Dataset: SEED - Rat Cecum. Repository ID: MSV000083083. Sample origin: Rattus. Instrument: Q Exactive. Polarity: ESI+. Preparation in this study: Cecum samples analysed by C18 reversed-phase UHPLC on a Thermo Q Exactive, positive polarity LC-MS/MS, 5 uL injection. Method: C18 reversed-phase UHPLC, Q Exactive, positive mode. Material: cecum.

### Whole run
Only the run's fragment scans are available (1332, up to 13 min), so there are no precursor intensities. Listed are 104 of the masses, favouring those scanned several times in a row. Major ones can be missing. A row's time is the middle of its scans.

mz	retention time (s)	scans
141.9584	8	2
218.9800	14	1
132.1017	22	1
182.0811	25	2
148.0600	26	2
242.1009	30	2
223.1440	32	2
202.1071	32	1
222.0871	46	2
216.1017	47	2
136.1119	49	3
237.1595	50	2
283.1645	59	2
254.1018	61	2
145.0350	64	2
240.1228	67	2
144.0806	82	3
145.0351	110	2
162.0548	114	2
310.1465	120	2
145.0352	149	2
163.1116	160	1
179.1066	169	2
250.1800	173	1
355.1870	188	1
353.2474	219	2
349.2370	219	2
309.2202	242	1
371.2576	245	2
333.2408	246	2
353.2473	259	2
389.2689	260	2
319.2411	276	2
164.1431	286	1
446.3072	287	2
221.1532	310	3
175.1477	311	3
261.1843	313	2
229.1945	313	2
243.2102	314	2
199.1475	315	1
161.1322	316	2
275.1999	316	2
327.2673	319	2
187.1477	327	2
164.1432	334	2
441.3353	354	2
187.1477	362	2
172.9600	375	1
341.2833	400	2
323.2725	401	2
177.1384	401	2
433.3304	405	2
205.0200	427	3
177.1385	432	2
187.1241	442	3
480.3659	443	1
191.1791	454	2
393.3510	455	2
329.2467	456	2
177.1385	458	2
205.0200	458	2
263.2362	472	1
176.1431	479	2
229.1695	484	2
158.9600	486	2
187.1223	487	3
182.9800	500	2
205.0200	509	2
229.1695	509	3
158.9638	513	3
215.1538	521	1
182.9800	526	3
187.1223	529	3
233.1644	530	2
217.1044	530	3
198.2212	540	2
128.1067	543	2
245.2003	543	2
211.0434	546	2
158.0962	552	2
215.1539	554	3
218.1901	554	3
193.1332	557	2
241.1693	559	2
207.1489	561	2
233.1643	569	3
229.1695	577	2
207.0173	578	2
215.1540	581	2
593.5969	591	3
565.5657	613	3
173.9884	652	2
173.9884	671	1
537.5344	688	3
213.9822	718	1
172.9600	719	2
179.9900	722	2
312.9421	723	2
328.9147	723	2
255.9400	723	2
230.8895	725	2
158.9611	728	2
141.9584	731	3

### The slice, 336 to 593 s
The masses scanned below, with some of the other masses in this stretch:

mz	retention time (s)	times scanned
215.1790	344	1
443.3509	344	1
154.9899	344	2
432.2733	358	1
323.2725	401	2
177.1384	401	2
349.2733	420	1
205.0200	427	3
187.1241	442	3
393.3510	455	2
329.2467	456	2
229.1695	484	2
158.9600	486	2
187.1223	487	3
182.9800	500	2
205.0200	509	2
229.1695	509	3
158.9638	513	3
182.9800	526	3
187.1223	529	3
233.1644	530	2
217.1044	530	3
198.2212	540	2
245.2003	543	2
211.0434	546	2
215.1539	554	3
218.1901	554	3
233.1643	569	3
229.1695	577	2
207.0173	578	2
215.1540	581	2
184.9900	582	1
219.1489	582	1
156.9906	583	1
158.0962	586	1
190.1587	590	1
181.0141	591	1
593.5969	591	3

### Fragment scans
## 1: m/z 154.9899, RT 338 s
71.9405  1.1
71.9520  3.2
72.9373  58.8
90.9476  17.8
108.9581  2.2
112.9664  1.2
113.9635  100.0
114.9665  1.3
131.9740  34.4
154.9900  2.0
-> Reads as inorganic or metal-containing ion. Estimated probability 0.80.

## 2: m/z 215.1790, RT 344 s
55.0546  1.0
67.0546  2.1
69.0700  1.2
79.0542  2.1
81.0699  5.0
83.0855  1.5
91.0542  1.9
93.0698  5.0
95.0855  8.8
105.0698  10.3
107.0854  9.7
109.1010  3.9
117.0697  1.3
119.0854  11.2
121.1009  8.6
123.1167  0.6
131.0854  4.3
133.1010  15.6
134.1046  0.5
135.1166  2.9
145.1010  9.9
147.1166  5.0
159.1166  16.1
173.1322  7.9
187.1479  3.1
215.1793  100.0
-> The ion is C16H23+. Estimated probability 1.00.
Assigned peaks: 55.0546 = C4H7+; 67.0546 = C5H7+; 69.0700 = C5H9+; 79.0542 = C6H7+; 81.0699 = C6H9+; 83.0855 = C6H11+; 91.0542 = C7H7+; 93.0698 = C7H9+; 95.0855 = C7H11+; 105.0698 = C8H9+; 107.0854 = C8H11+; 109.1010 = C8H13+; 117.0697 = C9H9+; 119.0854 = C9H11+; 121.1009 = C9H13+; 131.0854 = C10H11+; 133.1010 = C10H13+; 135.1166 = C10H15+; 145.1010 = C11H13+; 147.1166 = C11H15+; 159.1166 = C12H15+; 173.1322 = C13H17+; 187.1479 = C14H19+; 215.1793 = C16H23+ (precursor)

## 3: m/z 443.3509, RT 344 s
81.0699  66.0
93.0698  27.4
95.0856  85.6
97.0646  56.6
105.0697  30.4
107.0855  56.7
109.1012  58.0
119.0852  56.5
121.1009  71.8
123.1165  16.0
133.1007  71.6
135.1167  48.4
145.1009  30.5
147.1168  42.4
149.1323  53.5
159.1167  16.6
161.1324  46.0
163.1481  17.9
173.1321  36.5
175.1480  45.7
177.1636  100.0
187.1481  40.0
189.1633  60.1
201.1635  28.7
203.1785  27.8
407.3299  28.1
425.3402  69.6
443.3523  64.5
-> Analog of 22-Hydoxy-2-hopen-1-one (CC(C)(O)C1CCC2(C)C1CCC1(C)C2CCC2C3(C)C(=O)C=CC(C)(C)C3CCC21C); mass difference +1.9793, +O -CH2. That gives C29H46O3 ([M+H]+). Treat the relationship as a lead only.
Assigned peaks: 81.0699 = C6H9+; 93.0698 = C7H9+; 95.0856 = C7H11+; 97.0646 = C6H9O+; 105.0697 = C8H9+; 107.0855 = C8H11+; 109.1012 = C8H13+; 119.0852 = C9H11+; 121.1009 = C9H13+; 123.1165 = C9H15+; 133.1007 = C10H13+; 135.1167 = C10H15+; 145.1009 = C11H13+; 147.1168 = C11H15+; 149.1323 = C11H17+; 159.1167 = C12H15+; 161.1324 = C12H17+; 163.1481 = C12H19+; 173.1321 = C13H17+; 175.1480 = C13H19+; 177.1636 = C13H21+; 187.1481 = C14H19+; 189.1633 = C14H21+; 201.1635 = C15H21+; 203.1785 = C15H23+; 407.3299 = C29H43O+; 425.3402 = C29H45O2+; 443.3523 = C29H47O3+ (precursor)

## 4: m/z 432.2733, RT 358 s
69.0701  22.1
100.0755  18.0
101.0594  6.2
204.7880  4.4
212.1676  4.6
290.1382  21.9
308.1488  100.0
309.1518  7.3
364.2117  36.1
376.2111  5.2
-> Tentative composition C25H38NO5+. Estimated probability 0.50.
Assigned peaks: 69.0701 = C5H9+; 100.0755 = C5H10NO+; 101.0594 = C5H9O2+; 290.1382 = C16H20NO4+; 308.1488 = C16H22NO5+; 364.2117 = C20H30NO5+; 376.2111 = C21H30NO5+

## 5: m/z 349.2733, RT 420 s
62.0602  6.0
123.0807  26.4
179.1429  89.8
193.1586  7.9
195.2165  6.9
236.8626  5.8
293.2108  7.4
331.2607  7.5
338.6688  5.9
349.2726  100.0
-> The ion is C22H37O3+. Estimated probability 1.00.
Assigned peaks: 123.0807 = C8H11O+; 179.1429 = C12H19O+; 193.1586 = C13H21O+; 293.2108 = C18H29O3+; 349.2726 = C22H37O3+ (precursor)

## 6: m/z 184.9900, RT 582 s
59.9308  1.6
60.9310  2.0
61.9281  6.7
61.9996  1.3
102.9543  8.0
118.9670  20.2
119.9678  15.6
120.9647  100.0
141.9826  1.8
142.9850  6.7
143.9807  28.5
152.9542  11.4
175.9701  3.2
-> Reads as inorganic or metal-containing ion. Estimated probability 0.80.

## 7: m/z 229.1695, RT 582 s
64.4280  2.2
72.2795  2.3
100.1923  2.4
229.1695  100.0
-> Tentative composition C15H21N2+. A better scan would help confirm this.

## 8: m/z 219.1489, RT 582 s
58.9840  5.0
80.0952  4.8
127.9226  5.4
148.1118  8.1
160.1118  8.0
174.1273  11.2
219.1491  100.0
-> C13H19N2O+; most likely C13H18N2O as [M+H]+. No structure assigned. Estimated probability 0.82.
Assigned peaks: 148.1118 = C10H14N+; 160.1118 = C11H14N+; 174.1273 = C12H16N+; 219.1491 = C13H19N2O+ (precursor)

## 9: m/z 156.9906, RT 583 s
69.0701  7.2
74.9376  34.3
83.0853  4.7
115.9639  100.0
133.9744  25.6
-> Reads as inorganic or metal-containing ion. Estimated probability 0.80.

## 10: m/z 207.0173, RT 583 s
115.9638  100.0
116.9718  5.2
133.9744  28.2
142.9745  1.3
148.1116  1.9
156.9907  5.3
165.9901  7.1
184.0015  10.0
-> Reads as inorganic or metal-containing ion. Estimated probability 0.80.

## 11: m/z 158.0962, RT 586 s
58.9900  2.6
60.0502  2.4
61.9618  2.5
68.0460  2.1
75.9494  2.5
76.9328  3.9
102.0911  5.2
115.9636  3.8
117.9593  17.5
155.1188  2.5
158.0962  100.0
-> Reads as inorganic or metal-containing ion. A better scan would help confirm this. Estimated probability 0.78.

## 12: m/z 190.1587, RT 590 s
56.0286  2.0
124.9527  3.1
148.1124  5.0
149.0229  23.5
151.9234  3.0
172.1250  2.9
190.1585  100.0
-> Tentative composition C13H20N+. A better scan would help confirm this.

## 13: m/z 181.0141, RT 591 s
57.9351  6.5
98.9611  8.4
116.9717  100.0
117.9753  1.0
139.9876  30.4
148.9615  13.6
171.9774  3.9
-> Reads as inorganic or metal-containing ion. Estimated probability 0.80.

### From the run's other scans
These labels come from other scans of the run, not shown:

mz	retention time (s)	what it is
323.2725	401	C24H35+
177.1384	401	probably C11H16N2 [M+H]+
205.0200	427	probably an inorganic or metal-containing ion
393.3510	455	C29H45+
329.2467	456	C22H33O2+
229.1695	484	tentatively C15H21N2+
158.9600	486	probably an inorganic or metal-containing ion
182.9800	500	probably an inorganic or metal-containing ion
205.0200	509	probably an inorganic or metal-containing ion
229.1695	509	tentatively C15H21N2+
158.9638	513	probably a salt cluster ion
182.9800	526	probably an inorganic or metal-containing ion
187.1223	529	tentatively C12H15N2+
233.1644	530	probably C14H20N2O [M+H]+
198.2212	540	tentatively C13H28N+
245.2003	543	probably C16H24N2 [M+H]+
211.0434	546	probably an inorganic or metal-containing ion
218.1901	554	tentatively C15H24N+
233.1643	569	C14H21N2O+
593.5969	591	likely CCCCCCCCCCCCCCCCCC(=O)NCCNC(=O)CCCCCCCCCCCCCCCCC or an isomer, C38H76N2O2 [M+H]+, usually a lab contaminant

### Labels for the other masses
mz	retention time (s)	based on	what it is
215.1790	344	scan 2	C16H23+
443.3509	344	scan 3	probably C29H46O3 [M+H]+
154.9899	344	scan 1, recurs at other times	probably an inorganic or metal-containing ion (perhaps background, or a peak's tail)
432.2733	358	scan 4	tentatively C25H38NO5+
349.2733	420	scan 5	C22H37O3+
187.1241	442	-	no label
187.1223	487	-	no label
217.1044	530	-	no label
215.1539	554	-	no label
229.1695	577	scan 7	tentatively C15H21N2+
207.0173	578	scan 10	probably an inorganic or metal-containing ion
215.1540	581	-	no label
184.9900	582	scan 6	probably an inorganic or metal-containing ion
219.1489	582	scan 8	probably C13H18N2O [M+H]+
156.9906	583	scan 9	probably an inorganic or metal-containing ion
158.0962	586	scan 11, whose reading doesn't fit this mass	no label
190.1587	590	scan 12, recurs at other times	tentatively C13H20N+ (perhaps background, or a peak's tail)
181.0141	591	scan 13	probably an inorganic or metal-containing ion